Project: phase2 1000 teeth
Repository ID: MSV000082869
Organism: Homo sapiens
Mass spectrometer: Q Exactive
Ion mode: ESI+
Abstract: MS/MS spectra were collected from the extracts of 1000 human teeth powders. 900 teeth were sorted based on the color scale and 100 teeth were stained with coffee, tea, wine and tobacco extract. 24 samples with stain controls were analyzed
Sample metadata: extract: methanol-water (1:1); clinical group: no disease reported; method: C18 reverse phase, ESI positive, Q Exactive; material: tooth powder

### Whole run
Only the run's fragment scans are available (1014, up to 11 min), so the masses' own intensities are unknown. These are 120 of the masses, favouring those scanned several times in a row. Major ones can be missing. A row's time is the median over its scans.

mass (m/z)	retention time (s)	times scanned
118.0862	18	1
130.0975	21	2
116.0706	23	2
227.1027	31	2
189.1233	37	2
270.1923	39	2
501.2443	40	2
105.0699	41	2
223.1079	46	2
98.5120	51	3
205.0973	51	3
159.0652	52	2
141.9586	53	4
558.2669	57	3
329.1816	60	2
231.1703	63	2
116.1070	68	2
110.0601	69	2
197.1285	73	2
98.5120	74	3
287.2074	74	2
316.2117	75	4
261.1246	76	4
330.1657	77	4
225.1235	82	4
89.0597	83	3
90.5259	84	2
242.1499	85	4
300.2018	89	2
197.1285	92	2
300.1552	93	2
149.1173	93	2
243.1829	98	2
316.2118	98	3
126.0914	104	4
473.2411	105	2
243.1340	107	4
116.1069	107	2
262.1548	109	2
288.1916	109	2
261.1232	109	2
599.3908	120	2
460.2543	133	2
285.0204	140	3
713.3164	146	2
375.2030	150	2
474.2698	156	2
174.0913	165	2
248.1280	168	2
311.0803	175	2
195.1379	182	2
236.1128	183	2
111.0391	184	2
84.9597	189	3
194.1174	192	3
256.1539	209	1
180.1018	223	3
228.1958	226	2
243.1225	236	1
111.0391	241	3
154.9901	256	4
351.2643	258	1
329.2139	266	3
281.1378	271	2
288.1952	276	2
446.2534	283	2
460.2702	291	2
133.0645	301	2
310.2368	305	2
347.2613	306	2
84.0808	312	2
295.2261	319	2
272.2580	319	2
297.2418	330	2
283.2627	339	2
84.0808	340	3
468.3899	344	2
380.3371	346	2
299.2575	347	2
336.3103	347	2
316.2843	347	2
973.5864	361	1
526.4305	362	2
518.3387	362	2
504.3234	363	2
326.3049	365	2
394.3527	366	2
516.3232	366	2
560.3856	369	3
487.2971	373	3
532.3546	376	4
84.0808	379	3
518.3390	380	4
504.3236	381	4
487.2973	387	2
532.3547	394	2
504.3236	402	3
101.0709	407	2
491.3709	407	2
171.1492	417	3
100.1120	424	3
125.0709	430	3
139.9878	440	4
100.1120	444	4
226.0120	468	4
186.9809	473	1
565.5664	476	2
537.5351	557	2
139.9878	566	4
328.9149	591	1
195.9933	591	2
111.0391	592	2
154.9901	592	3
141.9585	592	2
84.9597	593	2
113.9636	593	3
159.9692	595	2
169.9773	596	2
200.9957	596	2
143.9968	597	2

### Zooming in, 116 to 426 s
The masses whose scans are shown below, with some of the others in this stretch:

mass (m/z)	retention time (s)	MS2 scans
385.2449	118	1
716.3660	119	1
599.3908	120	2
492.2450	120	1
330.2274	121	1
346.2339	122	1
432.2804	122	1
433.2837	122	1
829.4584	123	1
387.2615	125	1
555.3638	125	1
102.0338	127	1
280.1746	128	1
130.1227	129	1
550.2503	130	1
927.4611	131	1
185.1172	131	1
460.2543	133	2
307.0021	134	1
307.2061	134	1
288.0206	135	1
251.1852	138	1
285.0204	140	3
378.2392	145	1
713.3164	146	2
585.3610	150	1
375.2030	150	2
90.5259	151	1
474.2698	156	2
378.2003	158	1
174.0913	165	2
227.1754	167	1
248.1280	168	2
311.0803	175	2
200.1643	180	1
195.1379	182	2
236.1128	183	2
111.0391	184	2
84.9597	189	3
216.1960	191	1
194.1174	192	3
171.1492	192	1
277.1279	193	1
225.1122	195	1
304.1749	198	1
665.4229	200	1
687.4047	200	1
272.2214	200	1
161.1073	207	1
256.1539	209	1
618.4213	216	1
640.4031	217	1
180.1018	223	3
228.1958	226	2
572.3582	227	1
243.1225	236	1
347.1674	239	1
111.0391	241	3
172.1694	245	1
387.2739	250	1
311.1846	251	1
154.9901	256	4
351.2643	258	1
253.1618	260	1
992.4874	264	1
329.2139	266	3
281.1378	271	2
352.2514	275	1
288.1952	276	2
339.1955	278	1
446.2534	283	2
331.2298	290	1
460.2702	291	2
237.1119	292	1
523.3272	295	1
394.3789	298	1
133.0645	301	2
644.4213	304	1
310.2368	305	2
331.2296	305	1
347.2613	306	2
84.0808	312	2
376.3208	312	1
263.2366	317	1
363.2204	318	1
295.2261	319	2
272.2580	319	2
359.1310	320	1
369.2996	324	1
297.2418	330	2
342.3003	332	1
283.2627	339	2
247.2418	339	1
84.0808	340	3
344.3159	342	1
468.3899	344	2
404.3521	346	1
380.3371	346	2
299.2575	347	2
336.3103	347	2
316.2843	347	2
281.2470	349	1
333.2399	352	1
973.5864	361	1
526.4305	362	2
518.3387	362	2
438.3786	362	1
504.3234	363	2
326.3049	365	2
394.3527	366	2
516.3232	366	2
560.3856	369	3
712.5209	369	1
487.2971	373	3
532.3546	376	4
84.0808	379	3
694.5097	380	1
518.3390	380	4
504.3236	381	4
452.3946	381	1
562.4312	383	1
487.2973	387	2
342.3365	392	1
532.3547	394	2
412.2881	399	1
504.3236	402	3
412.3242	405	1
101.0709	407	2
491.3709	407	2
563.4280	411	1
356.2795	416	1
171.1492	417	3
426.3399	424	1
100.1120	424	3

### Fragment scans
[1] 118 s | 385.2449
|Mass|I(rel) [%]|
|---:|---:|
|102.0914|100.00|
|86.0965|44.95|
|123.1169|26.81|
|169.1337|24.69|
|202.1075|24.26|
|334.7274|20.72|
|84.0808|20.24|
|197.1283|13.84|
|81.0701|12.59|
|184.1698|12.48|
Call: Ion formula probably C18H33N4O5+. This scan alone may not settle the call. (p = 0.70).
Peak assignments:
- 81.0701 C6H9+
- 84.0808 C5H10N+
- 86.0965 C5H12N+
- 102.0914 C5H12NO+
- 123.1169 C9H15+
- 169.1337 C9H17N2O+
- 184.1698 C11H22NO+
- 197.1283 C10H17N2O2+
- 202.1075 C9H16NO4+

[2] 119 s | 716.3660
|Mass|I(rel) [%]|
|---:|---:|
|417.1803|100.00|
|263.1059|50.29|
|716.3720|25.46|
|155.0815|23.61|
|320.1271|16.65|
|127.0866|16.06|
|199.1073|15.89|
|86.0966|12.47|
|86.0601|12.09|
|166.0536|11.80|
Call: By mass alone: 155.0815 C7H11N2O2+, 127.0866 C6H11N2O+, 86.0966 C5H12N+, 86.0601 C4H8NO+.

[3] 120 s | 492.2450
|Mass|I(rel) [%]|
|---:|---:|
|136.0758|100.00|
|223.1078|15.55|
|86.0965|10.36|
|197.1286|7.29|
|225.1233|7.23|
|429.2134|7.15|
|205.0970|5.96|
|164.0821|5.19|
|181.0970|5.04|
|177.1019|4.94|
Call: Ion C23H34N5O7+, likely [M+H]+ of C23H33N5O7; structure open. (p = 0.88). Likely class: Polypeptides.
Peak assignments:
- 86.0965 C5H12N+
- 136.0758 C8H10NO+
- 164.0821 C8H10N3O+
- 177.1019 C10H13N2O+
- 181.0970 C9H13N2O2+
- 197.1286 C10H17N2O2+
- 205.0970 C11H13N2O2+
- 223.1078 C11H15N2O3+
- 225.1233 C11H17N2O3+
- 429.2134 C22H29N4O5+
Structure candidates for C23H33N5O7 [M+H]+, most likely first:
- CC(C)CC(NC(=O)C1CCC(=O)N1)C(=O)NC(CO)C(=O)NC(Cc1ccc(O)cc1)C(N)=O (in silico) (0.14)
- something else (0.86)

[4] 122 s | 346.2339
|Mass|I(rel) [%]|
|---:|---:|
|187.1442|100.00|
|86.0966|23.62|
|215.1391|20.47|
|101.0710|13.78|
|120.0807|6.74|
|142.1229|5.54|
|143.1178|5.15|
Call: [M+H]+ of C16H31N3O5; a weak lead is Thr-Ile-Leu, CCC(C)C(NC(=O)C(N)C(C)O)C(=O)NC(CC(C)C)C(=O)O or something close to it. (p = 0.51). Likely class: Polypeptides.
Peak assignments:
- 86.0966 C5H12N+
- 101.0710 C4H9N2O+
- 120.0807 C8H10N+
- 142.1229 C8H16NO+
- 143.1178 C7H15N2O+
- 187.1442 C9H19N2O2+
- 215.1391 C10H19N2O3+
Structure candidates for C16H31N3O5 [M+H]+, most likely first:
- Thr-Ile-Leu, CCC(C)C(NC(=O)C(N)C(C)O)C(=O)NC(CC(C)C)C(=O)O (0.09)
- Thr-Ile-Ile, CCC(C)C(NC(=O)C(NC(=O)C(N)C(C)O)C(C)CC)C(=O)O (0.05)
- Thr-Leu-Leu, CC(C)CC(NC(=O)C(CC(C)C)NC(=O)C(N)C(C)O)C(=O)O (0.05)
- Thr-Leu-Ile, CCC(C)C(NC(=O)C(CC(C)C)NC(=O)C(N)C(C)O)C(=O)O (0.04)
- something else (0.77)

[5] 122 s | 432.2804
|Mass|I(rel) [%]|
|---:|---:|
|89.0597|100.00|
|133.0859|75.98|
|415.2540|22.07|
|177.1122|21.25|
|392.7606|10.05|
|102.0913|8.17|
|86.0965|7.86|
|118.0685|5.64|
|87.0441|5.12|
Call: [M+NH4]+ of C18H38O10, probably Nonaethylene glycol, OCCOCCOCCOCCOCCOCCOCCOCCOCCO. (p = 0.86). Likely class: Organooxygen compounds.
Peak assignments:
- 87.0441 C4H7O2+
- 89.0597 C4H9O2+
- 133.0859 C6H13O3+
- 177.1122 C8H17O4+
- 415.2540 C18H39O10+
Structure candidates for C18H38O10 [M+NH4]+, most likely first:
- Nonaethylene glycol, OCCOCCOCCOCCOCCOCCOCCOCCOCCO (0.86)
- something else (0.14)

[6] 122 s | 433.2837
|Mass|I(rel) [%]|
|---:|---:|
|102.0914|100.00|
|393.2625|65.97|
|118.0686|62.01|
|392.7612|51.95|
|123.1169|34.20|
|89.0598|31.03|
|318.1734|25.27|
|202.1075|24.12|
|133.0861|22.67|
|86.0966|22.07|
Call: Composition C18H42NO10+; not identified further. What was isolated is the M+1 isotope of that ion.

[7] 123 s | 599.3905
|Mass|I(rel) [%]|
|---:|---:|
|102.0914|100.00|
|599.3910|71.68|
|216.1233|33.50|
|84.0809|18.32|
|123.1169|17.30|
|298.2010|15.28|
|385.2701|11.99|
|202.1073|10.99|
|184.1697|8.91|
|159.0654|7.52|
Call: Ranked ion formulas (unconfirmed): C31H55N2O9+, score 0.24. By mass alone: 159.0654 C7H11O4+, 123.1169 C9H15+, 102.0914 C5H12NO+, 84.0809 C5H10N+. Often a marker: 84.0809 (lysine or pipecolate immonium); isomers are possible.

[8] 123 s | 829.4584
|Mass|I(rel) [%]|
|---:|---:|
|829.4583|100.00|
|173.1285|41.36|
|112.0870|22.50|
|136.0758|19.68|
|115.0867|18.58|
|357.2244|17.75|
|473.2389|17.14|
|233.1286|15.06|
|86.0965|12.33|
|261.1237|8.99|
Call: Ion C39H61N10O10+, likely [M+H]+ of C39H60N10O10; structure open. (p = 0.78).
Peak assignments:
- 86.0965 C5H12N+
- 112.0870 C5H10N3+
- 115.0867 C5H11N2O+
- 136.0758 C8H10NO+
- 173.1285 C8H17N2O2+
- 233.1286 C13H17N2O2+
- 261.1237 C14H17N2O3+
- 829.4583 C39H61N10O10+ (precursor)

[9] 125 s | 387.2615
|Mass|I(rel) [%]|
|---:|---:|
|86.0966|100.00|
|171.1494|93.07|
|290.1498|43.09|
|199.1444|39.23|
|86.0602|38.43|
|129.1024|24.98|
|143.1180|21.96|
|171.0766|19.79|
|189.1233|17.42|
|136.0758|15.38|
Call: Ion C18H35N4O5+, likely [M+H]+ of C18H34N4O5; structure open. (p = 0.81).
Peak assignments:
- 86.0602 C4H8NO+
- 86.0966 C5H12N+
- 129.1024 C6H13N2O+
- 136.0758 C8H10NO+
- 143.1180 C7H15N2O+
- 171.0766 C7H11N2O3+
- 171.1494 C9H19N2O+
- 189.1233 C8H17N2O3+
- 199.1444 C10H19N2O2+

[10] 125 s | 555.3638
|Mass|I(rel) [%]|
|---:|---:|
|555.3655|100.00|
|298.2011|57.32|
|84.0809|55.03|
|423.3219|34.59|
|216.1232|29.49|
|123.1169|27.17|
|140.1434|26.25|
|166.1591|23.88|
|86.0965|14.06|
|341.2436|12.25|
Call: Ion formula probably C29H51N2O8+. (p = 0.55).
Peak assignments:
- 84.0809 C5H10N+
- 86.0965 C5H12N+
- 123.1169 C9H15+
- 140.1434 C9H18N+
- 166.1591 C11H20N+
- 216.1232 C10H18NO4+
- 298.2011 C16H28NO4+
- 341.2436 C18H33N2O4+
- 423.3219 C24H43N2O4+
- 555.3655 C29H51N2O8+ (precursor)

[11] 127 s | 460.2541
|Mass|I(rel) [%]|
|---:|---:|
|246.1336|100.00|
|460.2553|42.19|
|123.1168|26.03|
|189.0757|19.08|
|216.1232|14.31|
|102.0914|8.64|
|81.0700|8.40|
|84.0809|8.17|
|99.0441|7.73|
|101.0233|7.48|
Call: Ion C22H38NO9+, likely [M+H]+ of C22H37NO9; structure open. (p = 0.87).
Peak assignments:
- 81.0700 C6H9+
- 84.0809 C5H10N+
- 99.0441 C5H7O2+
- 101.0233 C4H5O3+
- 102.0914 C5H12NO+
- 123.1168 C9H15+
- 189.0757 C8H13O5+
- 216.1232 C10H18NO4+
- 246.1336 C11H20NO5+
- 460.2553 C22H38NO9+ (precursor)
Structure candidates for C22H37NO9 [M+H]+, most likely first:
- COC(=O)CCC(=O)OC1CC(C)(C)N(CCOC(=O)CCC(=O)OCCO)C(C)(C)C1 (in silico) (0.20)
- something else (0.80)

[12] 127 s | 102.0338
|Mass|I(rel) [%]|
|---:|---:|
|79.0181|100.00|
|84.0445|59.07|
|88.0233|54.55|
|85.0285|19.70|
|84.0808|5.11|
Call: No confident match or formula.

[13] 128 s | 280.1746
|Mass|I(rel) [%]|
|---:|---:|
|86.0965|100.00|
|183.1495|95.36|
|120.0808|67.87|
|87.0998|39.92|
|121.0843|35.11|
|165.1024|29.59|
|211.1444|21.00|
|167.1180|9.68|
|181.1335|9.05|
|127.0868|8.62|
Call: By mass alone: 167.1180 C9H15N2O+, 127.0868 C6H11N2O+, 120.0808 C8H10N+, 86.0965 C5H12N+. Often a marker: 120.0808 (phenylalanine immonium), 86.0965 (leucine or isoleucine immonium); isomers are possible.

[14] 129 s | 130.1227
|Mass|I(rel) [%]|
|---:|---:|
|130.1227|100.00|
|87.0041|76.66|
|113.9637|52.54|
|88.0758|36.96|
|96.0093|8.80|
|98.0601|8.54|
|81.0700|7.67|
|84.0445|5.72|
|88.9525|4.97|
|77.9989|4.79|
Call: Ion C7H16NO+, likely [M+H]+ of C7H15NO; structure open.

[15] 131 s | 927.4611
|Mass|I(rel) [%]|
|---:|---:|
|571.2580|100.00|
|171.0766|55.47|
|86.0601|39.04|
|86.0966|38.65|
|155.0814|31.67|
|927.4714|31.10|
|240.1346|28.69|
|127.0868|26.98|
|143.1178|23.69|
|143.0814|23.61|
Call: By mass alone: 171.0766 C7H11N2O3+, 155.0814 C7H11N2O2+, 143.1178 C7H15N2O+, 143.0814 C6H11N2O2+, 127.0868 C6H11N2O+, 86.0966 C5H12N+, 86.0601 C4H8NO+. Often a marker: 86.0966 (leucine or isoleucine immonium); isomers are possible.

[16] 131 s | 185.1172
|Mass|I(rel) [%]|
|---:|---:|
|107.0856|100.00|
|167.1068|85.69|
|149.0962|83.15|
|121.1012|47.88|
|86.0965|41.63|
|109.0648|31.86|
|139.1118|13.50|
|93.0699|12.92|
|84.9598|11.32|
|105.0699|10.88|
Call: Losses from the precursor: H2O to 167.1068, 2 H2O to 149.0962, CH2O2 to 139.1118, CH2O2 + H2O to 121.1012. By mass alone: 139.1118 C9H15O+, 121.1012 C9H13+, 109.0648 C7H9O+, 107.0856 C8H11+, 93.0699 C7H9+.

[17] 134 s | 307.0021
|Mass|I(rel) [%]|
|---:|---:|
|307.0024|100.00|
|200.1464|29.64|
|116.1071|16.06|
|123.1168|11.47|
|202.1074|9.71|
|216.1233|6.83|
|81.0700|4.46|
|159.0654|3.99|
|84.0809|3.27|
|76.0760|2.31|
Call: Composition C10H9ClN4NaO2S+; not identified further. Another ion of the same compound would help confirm this.

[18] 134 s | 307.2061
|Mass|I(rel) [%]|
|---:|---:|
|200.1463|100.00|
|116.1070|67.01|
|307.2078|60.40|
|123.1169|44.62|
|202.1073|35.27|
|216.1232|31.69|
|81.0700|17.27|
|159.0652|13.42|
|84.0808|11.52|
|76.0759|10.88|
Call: By mass alone: 123.1169 C9H15+, 116.1070 C6H14NO+, 84.0808 C5H10N+, 81.0700 C6H9+, 76.0759 C3H10NO+.

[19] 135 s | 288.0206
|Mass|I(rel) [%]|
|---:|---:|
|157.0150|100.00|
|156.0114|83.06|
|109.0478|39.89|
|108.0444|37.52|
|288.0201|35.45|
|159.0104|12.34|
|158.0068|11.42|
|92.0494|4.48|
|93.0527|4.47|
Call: Tentatively Cc1onc(NS(=O)(=O)c2ccc(N)cc2)c1Cl (C10H10ClN3O3S, [M+H]+). (p = 0.65).
Peak assignments:
- 92.0494 C6H6N+
- 108.0444 C6H6NO+
- 156.0114 C6H6NO2S+
- 159.0104 C6H7O3S+
- 288.0201 C10H11ClN3O3S+ (precursor)
Structure candidates for C10H10ClN3O3S [M+H]+, most likely first:
- Cc1onc(NS(=O)(=O)c2ccc(N)cc2)c1Cl (0.65)
- something else (0.35)

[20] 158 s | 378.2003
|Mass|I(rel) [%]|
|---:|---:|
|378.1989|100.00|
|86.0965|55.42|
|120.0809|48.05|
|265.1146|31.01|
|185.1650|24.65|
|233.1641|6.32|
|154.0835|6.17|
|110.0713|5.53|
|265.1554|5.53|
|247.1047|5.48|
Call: Ion C17H29N3NaO5+, likely [M+Na]+ of C17H29N3O5; structure open. (p = 0.73).
Peak assignments:
- 86.0965 C5H12N+
- 110.0713 C5H8N3+
- 120.0809 C8H10N+
- 154.0835 C6H13NNaO2+
- 185.1650 C10H21N2O+
- 233.1641 C14H21N2O+
- 247.1047 C11H16N2NaO3+
- 265.1554 C14H21N2O3+
- 378.1989 C17H29N3NaO5+ (precursor)

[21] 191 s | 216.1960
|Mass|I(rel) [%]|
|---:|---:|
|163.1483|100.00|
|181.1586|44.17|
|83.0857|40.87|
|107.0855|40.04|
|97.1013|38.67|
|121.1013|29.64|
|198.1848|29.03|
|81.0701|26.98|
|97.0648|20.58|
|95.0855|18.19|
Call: Composition C12H26NO2+; not identified further. (p = 1.00).
Peak assignments:
- 81.0701 C6H9+
- 83.0857 C6H11+
- 95.0855 C7H11+
- 97.0648 C6H9O+
- 97.1013 C7H13+
- 107.0855 C8H11+
- 121.1013 C9H13+
- 163.1483 C12H19+
- 181.1586 C12H21O+
- 198.1848 C12H24NO+

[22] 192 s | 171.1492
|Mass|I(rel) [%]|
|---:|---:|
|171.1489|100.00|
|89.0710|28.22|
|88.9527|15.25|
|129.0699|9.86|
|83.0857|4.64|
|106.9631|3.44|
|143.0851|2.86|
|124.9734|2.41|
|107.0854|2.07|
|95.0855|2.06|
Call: Ion C9H19N2O+, likely [M+H]+ of C9H18N2O; structure open. (p = 0.90).
Peak assignments:
- 83.0857 C6H11+
- 89.0710 C3H9N2O+
- 95.0855 C7H11+
- 107.0854 C8H11+
- 171.1489 C9H19N2O+ (precursor)
Structure candidates for C9H18N2O [M+H]+, most likely first:
- 2-amino-N-cyclohexylpropanamide, CC(N)C(=O)NC1CCCCC1 (0.13)
- 1-Cyclohexyl-3-ethylurea, CCNC(=O)NC1CCCCC1 (0.06)
- something else (0.81)

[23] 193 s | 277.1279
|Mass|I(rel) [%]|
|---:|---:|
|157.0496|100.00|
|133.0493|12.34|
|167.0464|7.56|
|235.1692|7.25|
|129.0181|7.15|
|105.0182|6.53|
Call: [M+H]+ of Triethyl citrate (C12H20O7); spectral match. CCOC(=O)CC(O)(CC(=O)OCC)C(=O)OCC.
Peak assignments:
- 105.0182 C3H5O4+
- 129.0181 C5H5O4+
- 133.0493 C5H9O4+
- 157.0496 C7H9O4+

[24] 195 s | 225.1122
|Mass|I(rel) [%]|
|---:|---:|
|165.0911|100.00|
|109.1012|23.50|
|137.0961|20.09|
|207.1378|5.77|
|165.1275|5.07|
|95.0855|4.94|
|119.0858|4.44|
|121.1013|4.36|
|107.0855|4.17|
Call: Composition C12H17O4+; not identified further. (p = 1.00).
Peak assignments:
- 95.0855 C7H11+
- 107.0855 C8H11+
- 109.1012 C8H13+
- 119.0858 C9H11+
- 121.1013 C9H13+
- 137.0961 C9H13O+
- 165.0911 C10H13O2+

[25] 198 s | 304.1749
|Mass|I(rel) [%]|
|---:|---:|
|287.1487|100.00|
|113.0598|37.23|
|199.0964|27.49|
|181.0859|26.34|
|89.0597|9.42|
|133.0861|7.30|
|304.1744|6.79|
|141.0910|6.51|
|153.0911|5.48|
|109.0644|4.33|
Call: Ion formula probably C14H26NO6+. (p = 0.62).
Peak assignments:
- 89.0597 C4H9O2+
- 109.0644 C7H9O+
- 113.0598 C6H9O2+
- 133.0861 C6H13O3+
- 141.0910 C8H13O2+
- 153.0911 C9H13O2+
- 199.0964 C10H15O4+
- 287.1487 C14H23O6+
- 304.1744 C14H26NO6+ (precursor)

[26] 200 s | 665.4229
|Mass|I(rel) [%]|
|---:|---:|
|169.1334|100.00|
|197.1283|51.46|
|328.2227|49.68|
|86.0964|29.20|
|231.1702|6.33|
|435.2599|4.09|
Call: Ion C33H57N6O8+, likely [M+H]+ of C33H56N6O8; structure open. (p = 0.98). Likely class: Polypeptides.
Peak assignments:
- 86.0964 C5H12N+
- 169.1334 C9H17N2O+
- 197.1283 C10H17N2O2+
- 231.1702 C11H23N2O3+
- 328.2227 C16H30N3O4+
- 435.2599 C22H35N4O5+

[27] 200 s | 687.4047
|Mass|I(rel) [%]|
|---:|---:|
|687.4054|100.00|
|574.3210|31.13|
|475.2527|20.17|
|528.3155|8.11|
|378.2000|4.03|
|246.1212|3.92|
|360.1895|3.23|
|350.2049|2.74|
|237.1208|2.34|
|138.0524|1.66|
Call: Comes out with scan 26, and the two masses fit one molecule, C33H56N6O8, as [M+H]+ there and [M+Na]+ here. So this ion is probably C33H56N6NaO8+.
Peak assignments:
- 138.0524 C5H9NNaO2+
- 237.1208 C10H18N2NaO3+
- 246.1212 C11H17N3NaO2+
- 360.1895 C17H27N3NaO4+
- 528.3155 C26H43N5NaO5+
- 574.3210 C27H45N5NaO7+
- 687.4054 C33H56N6NaO8+ (precursor)

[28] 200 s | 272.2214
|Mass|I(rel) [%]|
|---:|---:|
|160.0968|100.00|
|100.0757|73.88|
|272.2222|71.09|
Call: Ion C15H30NO3+, likely [M+H]+ of C15H29NO3; structure open. (p = 0.98).
Peak assignments:
- 100.0757 C5H10NO+
- 160.0968 C7H14NO3+
- 272.2222 C15H30NO3+ (precursor)
Structure candidates for C15H29NO3 [M+H]+, most likely first:
- CCCCCCC(C)OC(=O)CCN1CCOCC1 (in silico) (0.11)
- something else (0.89)

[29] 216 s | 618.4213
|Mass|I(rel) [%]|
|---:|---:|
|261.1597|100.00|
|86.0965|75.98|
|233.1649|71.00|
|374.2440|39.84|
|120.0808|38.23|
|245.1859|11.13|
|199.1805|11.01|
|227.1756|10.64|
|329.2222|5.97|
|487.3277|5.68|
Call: [M+H]+ of C33H55N5O6; a weak lead is CC(C)CC(N)C(=O)NC(Cc1ccccc1)C(=O)NC(CC(C)C)C(=O)NC(CC(C)C)C(=O)NC(CC(C)C)C(=O)O or something close to it. (p = 0.51).
Peak assignments:
- 86.0965 C5H12N+
- 120.0808 C8H10N+
- 199.1805 C11H23N2O+
- 227.1756 C12H23N2O2+
- 233.1649 C14H21N2O+
- 245.1859 C12H25N2O3+
- 261.1597 C15H21N2O2+
- 329.2222 C20H29N2O2+
- 374.2440 C21H32N3O3+
- 487.3277 C27H43N4O4+

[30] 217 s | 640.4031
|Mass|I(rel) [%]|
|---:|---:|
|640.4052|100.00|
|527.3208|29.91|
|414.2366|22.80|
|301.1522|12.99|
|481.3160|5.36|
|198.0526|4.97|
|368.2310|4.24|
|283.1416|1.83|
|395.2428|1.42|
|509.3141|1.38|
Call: Appears at about the same time as scan 29, and together they fit one molecule, C33H55N5O6, as [M+H]+ there and [M+Na]+ here. That would make the ion C33H55N5NaO6+.
Peak assignments:
- 198.0526 C10H9NNaO2+
- 283.1416 C15H20N2NaO2+
- 301.1522 C15H22N2NaO3+
- 368.2310 C20H31N3NaO2+
- 640.4052 C33H55N5NaO6+ (precursor)

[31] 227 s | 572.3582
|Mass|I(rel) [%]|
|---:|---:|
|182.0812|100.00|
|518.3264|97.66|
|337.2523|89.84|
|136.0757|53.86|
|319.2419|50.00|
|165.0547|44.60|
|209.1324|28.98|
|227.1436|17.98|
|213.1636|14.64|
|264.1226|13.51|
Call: Tyr-CA, C33H49NO7, [M+H]+, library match (level 2). SMILES CC(CCC(=O)NC(Cc1ccc(O)cc1)C(=O)O)C1CCC2C3C(O)CC4CC(O)CCC4(C)C3CC(O)C12C.
Peak assignments:
- 136.0757 C8H10NO+ tyrosine immonium
- 165.0547 C9H9O3+
- 182.0812 C9H12NO3+
- 209.1324 C16H17+
- 213.1636 C16H21+
- 227.1436 C16H19O+
- 264.1226 C14H18NO4+
- 319.2419 C24H31+
- 337.2523 C24H33O+
- 518.3264 C33H44NO4+

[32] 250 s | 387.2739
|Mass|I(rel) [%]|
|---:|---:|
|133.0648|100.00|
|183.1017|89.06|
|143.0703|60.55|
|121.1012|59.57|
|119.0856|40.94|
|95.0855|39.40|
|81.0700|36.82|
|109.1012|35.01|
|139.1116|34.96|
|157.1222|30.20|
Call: Ion C21H39O6+, likely [M+H]+ of C21H38O6; structure open. (p = 0.85).
Peak assignments:
- 81.0700 C6H9+
- 95.0855 C7H11+
- 109.1012 C8H13+
- 119.0856 C9H11+
- 121.1012 C9H13+
- 133.0648 C9H9O+
- 139.1116 C9H15O+
- 143.0703 C7H11O3+
- 157.1222 C9H17O2+
- 183.1017 C10H15O3+

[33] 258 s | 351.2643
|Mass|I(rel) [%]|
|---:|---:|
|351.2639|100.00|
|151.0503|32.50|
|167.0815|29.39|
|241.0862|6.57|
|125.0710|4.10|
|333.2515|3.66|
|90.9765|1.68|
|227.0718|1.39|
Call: Ion formula probably C20H35N2O3+. (p = 0.70).
Peak assignments:
- 125.0710 C6H9N2O+
- 151.0503 C7H7N2O2+
- 167.0815 C8H11N2O2+
- 351.2639 C20H35N2O3+ (precursor)

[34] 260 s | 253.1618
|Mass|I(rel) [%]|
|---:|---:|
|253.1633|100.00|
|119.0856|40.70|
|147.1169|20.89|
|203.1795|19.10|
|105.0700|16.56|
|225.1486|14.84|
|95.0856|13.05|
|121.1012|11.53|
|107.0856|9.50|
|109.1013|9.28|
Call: Ion formula probably C15H25OS+. (p = 0.58).
Peak assignments:
- 95.0856 C7H11+
- 105.0700 C8H9+
- 107.0856 C8H11+
- 109.1013 C8H13+
- 119.0856 C9H11+
- 121.1012 C9H13+
- 147.1169 C11H15+
- 203.1795 C15H23+
- 253.1633 C15H25OS+ (precursor)

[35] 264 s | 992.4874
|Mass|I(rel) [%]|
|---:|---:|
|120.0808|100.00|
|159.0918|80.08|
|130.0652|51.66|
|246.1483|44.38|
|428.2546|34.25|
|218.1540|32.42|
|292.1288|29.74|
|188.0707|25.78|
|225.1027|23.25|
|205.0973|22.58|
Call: Ion formula probably C52H66N9O11+. (p = 0.57).
Peak assignments:
- 120.0808 C8H10N+
- 130.0652 C9H8N+
- 159.0918 C10H11N2+
- 188.0707 C11H10NO2+
- 205.0973 C11H13N2O2+
- 218.1540 C14H20NO+
- 225.1027 C14H13N2O+
- 246.1483 C15H20NO2+
- 292.1288 C14H18N3O4+

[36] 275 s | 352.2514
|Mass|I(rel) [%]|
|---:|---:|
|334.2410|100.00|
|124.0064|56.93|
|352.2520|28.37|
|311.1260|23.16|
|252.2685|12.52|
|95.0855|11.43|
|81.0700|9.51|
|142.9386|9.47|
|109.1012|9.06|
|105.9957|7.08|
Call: Ion C17H38NO4S+, likely [M+H]+ of C17H37NO4S; structure open. (p = 0.99). Likely class: Organic sulfonic acids and derivatives.
Peak assignments:
- 81.0700 C6H9+
- 95.0855 C7H11+
- 105.9957 C2H4NO2S+
- 109.1012 C8H13+
- 124.0064 C2H6NO3S+
- 252.2685 C17H34N+
- 334.2410 C17H36NO3S+
- 352.2520 C17H38NO4S+ (precursor)

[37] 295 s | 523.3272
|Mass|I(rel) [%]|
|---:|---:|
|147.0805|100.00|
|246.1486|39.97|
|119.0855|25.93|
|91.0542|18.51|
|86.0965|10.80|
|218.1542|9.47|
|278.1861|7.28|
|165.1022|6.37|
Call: Ion formula probably C30H43N4O4+. (p = 0.68).
Peak assignments:
- 86.0965 C5H12N+
- 91.0542 C7H7+
- 119.0855 C9H11+
- 147.0805 C10H11O+
- 165.1022 C9H13N2O+
- 218.1542 C14H20NO+
- 246.1486 C15H20NO2+
- 278.1861 C15H24N3O2+
Structure candidates for C30H42N4O4 [M+H]+, most likely first:
- COc1cccc(NC(=O)N2CCN(CCN(CC=Cc3ccccc3OC)C(=O)CC(C)(C)C)CC2)c1 (0.18)
- something else (0.82)

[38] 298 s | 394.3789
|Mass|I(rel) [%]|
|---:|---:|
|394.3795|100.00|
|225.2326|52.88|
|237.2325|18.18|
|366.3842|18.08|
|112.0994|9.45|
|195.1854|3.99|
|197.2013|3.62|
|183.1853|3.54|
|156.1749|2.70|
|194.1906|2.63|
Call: Composition C24H48N3O+; not identified further. (p = 0.95).
Peak assignments:
- 156.1749 C10H22N+
- 183.1853 C11H23N2+
- 194.1906 C13H24N+
- 195.1854 C12H23N2+
- 197.2013 C12H25N2+
- 225.2326 C14H29N2+
- 237.2325 C15H29N2+
- 366.3842 C23H48N3+
- 394.3795 C24H48N3O+ (precursor)

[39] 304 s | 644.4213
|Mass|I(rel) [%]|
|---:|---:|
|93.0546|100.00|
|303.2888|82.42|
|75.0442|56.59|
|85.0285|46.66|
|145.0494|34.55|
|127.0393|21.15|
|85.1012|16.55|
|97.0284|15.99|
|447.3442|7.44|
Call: Ion C30H62NO13+, likely [M+NH4]+ of C30H58O13; structure open. (p = 0.99).
Peak assignments:
- 75.0442 C3H7O2+
- 85.0285 C4H5O2+
- 85.1012 C6H13+
- 93.0546 C3H9O3+
- 97.0284 C5H5O2+
- 127.0393 C6H7O3+
- 145.0494 C6H9O4+
- 303.2888 C18H39O3+
Structure candidates for C30H58O13 [M+NH4]+, most likely first:
- CCCCCCCCCCCCCCCOCC(O)COC1OC(CO)C(O)C(OC2OC(CO)C(O)C(O)C2O)C1O (0.13)
- GGL 2, CCC(C)CCCCCCCCCCCOCC(O)COC1OC(CO)C(O)C(OC2OC(CO)C(O)C(O)C2O)C1O (0.11)
- something else (0.76)

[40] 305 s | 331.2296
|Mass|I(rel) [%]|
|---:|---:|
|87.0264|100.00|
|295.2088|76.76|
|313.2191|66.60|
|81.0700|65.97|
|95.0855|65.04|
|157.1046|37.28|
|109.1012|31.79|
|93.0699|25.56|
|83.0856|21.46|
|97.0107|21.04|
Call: Ion C18H35O3S+; neutral C18H34O3S, RDBE 2; structure open.
Peak assignments:
- 81.0700 C6H9+
- 83.0856 C6H11+
- 87.0264 C4H7S+
- 93.0699 C7H9+
- 95.0855 C7H11+
- 97.0107 C5H5S+
- 109.1012 C8H13+
- 157.1046 C9H17S+
- 295.2088 C18H31OS+
- 313.2191 C18H33O2S+

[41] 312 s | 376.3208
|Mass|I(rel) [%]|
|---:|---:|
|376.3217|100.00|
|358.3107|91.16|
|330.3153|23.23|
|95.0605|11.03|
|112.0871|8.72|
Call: Composition C24H42NO2+; not identified further. (p = 0.97).
Peak assignments:
- 330.3153 C23H40N+
- 358.3107 C24H40NO+
- 376.3217 C24H42NO2+ (precursor)

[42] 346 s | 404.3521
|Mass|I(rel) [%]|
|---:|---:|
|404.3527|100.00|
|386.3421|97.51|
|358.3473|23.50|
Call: Composition C26H46NO2+; not identified further. (p = 1.00).
Peak assignments:
- 358.3473 C25H44N+
- 386.3421 C26H44NO+
- 404.3527 C26H46NO2+ (precursor)
Structure candidates for C26H45NO2 [M+H]+, most likely first:
- CC(O)(C1CCCCN1)C1CCC2C3CCC4CC(O)CCC4(C)C3CCC21C (0.33)
- CC(O)(C1CCCNC1)C1CCC2C3CCC4CC(O)CCC4(C)C3CCC21C (0.03)
- something else (0.64)

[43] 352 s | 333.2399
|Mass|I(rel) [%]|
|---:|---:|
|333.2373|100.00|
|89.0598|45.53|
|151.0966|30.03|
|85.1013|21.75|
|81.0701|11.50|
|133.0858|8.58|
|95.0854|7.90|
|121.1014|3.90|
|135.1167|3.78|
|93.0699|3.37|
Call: By mass alone: 151.0966 C6H15O4+, 135.1167 C10H15+, 133.0858 C6H13O3+, 121.1014 C9H13+, 95.0854 C7H11+, 93.0699 C7H9+, 89.0598 C4H9O2+, 85.1013 C6H13+, 81.0701 C6H9+. Often a marker: 133.0858 (polyethylene glycol unit), 89.0598 (polyethylene glycol unit); isomers are possible.

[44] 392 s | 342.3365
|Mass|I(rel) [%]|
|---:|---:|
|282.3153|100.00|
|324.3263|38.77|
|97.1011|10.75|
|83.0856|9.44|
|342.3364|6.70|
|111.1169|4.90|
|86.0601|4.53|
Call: Ion C21H44NO2+, likely [M+H]+ of C21H43NO2; structure open. (p = 0.95).
Peak assignments:
- 83.0856 C6H11+
- 86.0601 C4H8NO+
- 97.1011 C7H13+
- 111.1169 C8H15+
- 282.3153 C19H40N+
- 324.3263 C21H42NO+
- 342.3364 C21H44NO2+ (precursor)

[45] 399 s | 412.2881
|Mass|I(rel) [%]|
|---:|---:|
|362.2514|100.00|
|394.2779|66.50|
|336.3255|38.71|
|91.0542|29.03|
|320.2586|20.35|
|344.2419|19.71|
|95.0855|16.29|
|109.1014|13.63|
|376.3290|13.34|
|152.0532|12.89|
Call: Ion formula probably C23H42NO3S+. (p = 0.89).
Peak assignments:
- 91.0542 C7H7+
- 95.0855 C7H11+
- 109.1014 C8H13+
- 152.0532 C8H10NS+
- 320.2586 C20H34NO2+
- 336.3255 C22H42NO+
- 344.2419 C22H34NS+
- 362.2514 C22H36NOS+
- 394.2779 C23H40NO2S+

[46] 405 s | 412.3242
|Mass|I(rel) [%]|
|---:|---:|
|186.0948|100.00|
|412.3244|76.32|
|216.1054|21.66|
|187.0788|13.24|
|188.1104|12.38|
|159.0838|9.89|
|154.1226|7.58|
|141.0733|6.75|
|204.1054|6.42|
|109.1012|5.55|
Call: Formula only (level 4): ion C24H46NO2S+; adduct uncertain.
Peak assignments:
- 109.1012 C8H13+
- 141.0733 C8H13S+
- 154.1226 C9H16NO+
- 159.0838 C8H15OS+
- 186.0948 C9H16NOS+
- 187.0788 C9H15O2S+
- 188.1104 C9H18NOS+
- 204.1054 C9H18NO2S+
- 216.1054 C10H18NO2S+
- 412.3244 C24H46NO2S+ (precursor)

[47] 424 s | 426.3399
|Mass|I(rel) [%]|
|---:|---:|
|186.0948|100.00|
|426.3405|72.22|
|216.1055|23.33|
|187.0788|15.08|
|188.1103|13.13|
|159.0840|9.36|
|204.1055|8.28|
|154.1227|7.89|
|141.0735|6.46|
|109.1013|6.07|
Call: Formula C25H47NO2S ([M+H]+), rings plus double bonds: 3. No structure assigned.
Peak assignments:
- 109.1013 C8H13+
- 141.0735 C8H13S+
- 154.1227 C9H16NO+
- 159.0840 C8H15OS+
- 186.0948 C9H16NOS+
- 187.0788 C9H15O2S+
- 188.1103 C9H18NOS+
- 204.1055 C9H18NO2S+
- 216.1055 C10H18NO2S+
- 426.3405 C25H48NO2S+ (precursor)

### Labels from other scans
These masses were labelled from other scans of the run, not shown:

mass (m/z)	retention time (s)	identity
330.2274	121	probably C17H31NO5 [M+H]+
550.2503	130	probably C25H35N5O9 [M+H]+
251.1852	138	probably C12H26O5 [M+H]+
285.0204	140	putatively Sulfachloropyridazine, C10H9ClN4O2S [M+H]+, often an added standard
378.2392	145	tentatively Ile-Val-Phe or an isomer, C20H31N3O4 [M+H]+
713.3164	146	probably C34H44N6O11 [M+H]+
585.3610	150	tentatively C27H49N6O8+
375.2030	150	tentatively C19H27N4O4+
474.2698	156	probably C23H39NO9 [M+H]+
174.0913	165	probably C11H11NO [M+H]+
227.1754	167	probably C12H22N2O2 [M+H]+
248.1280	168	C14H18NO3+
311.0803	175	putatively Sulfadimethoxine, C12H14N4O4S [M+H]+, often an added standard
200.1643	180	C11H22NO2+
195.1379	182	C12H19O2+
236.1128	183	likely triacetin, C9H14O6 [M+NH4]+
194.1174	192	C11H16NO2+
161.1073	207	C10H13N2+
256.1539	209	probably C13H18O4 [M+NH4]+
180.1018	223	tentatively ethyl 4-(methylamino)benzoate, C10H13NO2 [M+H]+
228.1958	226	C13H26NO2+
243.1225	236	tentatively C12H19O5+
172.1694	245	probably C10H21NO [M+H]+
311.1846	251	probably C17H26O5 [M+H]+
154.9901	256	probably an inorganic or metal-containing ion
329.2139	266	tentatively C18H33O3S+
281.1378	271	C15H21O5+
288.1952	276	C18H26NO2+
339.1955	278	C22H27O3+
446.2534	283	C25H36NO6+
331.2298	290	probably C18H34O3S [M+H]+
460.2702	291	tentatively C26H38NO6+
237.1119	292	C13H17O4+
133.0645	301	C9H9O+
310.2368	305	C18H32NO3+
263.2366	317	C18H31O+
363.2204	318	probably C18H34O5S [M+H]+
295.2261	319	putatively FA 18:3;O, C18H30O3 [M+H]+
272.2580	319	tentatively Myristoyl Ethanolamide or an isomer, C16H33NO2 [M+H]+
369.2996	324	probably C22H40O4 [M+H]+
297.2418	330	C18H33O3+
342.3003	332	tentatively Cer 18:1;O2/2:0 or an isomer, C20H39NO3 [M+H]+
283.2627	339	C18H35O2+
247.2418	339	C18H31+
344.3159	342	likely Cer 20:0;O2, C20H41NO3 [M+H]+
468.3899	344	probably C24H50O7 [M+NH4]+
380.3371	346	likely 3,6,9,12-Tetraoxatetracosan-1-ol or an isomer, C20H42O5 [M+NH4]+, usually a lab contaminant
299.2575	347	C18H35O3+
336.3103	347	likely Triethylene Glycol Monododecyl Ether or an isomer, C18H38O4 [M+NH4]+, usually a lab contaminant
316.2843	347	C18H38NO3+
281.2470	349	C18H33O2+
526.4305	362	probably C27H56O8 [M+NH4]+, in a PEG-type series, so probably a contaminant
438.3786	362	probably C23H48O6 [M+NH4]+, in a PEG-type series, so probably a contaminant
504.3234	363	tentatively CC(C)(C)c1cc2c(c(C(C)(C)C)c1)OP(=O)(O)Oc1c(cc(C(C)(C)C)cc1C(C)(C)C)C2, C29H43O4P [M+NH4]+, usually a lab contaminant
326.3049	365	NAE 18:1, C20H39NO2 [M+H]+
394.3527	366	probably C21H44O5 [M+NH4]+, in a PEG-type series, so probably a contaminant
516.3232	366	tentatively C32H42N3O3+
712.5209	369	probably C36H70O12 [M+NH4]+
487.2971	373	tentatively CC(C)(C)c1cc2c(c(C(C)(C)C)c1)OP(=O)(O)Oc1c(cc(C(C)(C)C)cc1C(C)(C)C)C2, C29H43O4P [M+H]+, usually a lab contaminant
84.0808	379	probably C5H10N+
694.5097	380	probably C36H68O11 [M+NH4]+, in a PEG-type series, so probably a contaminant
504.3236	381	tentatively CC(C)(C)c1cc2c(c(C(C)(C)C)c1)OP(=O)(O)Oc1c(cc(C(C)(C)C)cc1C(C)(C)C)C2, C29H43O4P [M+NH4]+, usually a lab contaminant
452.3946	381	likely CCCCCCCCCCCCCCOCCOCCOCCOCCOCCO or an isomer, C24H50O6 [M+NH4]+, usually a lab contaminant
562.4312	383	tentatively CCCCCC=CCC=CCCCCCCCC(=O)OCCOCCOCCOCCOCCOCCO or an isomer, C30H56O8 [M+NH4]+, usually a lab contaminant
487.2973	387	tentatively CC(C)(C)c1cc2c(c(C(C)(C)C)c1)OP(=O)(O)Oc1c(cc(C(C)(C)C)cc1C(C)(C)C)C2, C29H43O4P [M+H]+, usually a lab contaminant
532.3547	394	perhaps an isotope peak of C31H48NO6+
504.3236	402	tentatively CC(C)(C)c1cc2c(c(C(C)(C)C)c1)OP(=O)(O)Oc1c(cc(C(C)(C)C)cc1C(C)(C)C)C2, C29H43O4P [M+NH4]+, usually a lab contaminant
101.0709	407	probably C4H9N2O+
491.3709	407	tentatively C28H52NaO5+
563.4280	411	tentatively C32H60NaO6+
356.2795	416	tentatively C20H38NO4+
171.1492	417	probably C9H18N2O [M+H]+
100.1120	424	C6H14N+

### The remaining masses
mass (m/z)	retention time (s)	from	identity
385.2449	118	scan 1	tentatively C18H33N4O5+
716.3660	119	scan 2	unknown
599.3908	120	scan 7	unknown
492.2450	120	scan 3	probably C23H33N5O7 [M+H]+
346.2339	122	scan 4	tentatively Thr-Ile-Leu or an isomer, C16H31N3O5 [M+H]+
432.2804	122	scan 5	likely Nonaethylene glycol, C18H38O10 [M+NH4]+, usually a lab contaminant
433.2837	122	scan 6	perhaps an isotope peak of C18H42NO10+
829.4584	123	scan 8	probably C39H60N10O10 [M+H]+
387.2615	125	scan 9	probably C18H34N4O5 [M+H]+
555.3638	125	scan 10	tentatively C29H51N2O8+
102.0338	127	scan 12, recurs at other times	unknown (perhaps background, or a peak's tail)
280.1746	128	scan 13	unknown
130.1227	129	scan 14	probably C7H15NO [M+H]+
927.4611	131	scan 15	unknown
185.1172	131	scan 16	unknown
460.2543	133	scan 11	probably C22H37NO9 [M+H]+
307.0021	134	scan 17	probably C10H9ClN4NaO2S+
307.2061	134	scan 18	unknown
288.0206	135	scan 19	tentatively Cc1onc(NS(=O)(=O)c2ccc(N)cc2)c1Cl, C10H10ClN3O3S [M+H]+, often an added standard
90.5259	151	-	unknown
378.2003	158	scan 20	probably C17H29N3O5 [M+Na]+
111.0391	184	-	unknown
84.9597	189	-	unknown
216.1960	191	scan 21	C12H26NO2+
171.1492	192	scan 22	probably C9H18N2O [M+H]+
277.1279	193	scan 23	putatively Triethyl citrate, C12H20O7 [M+H]+, usually a lab contaminant
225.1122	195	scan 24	C12H17O4+
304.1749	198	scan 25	tentatively C14H26NO6+
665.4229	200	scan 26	probably C33H56N6O8 [M+H]+
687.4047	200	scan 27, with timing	probably [M+Na]+ of the molecule that gives 665.4229 (C33H56N6O8)
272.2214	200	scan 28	probably C15H29NO3 [M+H]+
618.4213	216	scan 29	tentatively CC(C)CC(N)C(=O)NC(Cc1ccccc1)C(=O)NC(CC(C)C)C(=O)NC(CC(C)C)C(=O)NC(CC(C)C)C(=O)O or an isomer, C33H55N5O6 [M+H]+
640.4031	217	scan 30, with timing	probably [M+Na]+ of the molecule that gives 618.4213 (C33H55N5O6)
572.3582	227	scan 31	putatively Tyr-CA, C33H49NO7 [M+H]+
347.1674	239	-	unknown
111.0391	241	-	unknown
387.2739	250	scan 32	probably C21H38O6 [M+H]+
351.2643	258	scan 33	tentatively C20H35N2O3+
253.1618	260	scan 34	tentatively C15H25OS+
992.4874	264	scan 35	tentatively C52H66N9O11+
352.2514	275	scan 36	probably C17H37NO4S [M+H]+
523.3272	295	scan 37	tentatively C30H43N4O4+
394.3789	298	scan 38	C24H48N3O+
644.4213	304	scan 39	probably C30H58O13 [M+NH4]+
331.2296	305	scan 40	C18H35O3S+
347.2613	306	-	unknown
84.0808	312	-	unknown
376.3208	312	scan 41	C24H42NO2+
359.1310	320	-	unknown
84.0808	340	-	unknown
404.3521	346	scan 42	C26H46NO2+
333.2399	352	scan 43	unknown
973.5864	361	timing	probably [2M+H]+ of the molecule that gives 504.3234 (C29H43O4P), usually a lab contaminant
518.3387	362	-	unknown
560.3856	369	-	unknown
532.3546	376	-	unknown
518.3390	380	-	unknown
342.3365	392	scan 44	probably C21H43NO2 [M+H]+
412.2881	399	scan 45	tentatively C23H42NO3S+
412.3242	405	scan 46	C24H46NO2S+
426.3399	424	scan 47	probably C25H47NO2S [M+H]+

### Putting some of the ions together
- At 200 s, 2 masses probably come from one molecule, C33H56N6O8: 665.4229 [M+H]+ and 687.4047 [M+Na]+.
- At 216 s, 2 masses probably come from one molecule, tentatively CC(C)CC(N)C(=O)NC(Cc1ccccc1)C(=O)NC(CC(C)C)C(=O)NC(CC(C)C)C(=O)NC(CC(C)C)C(=O)O or an isomer (C33H55N5O6): 618.4213 [M+H]+ and 640.4031 [M+Na]+.
- At 363 s, 2 masses probably come from one molecule, tentatively CC(C)(C)c1cc2c(c(C(C)(C)C)c1)OP(=O)(O)Oc1c(cc(C(C)(C)C)cc1C(C)(C)C)C2 (C29H43O4P), usually a lab contaminant: 504.3234 [M+NH4]+ and 973.5864 [2M+H]+.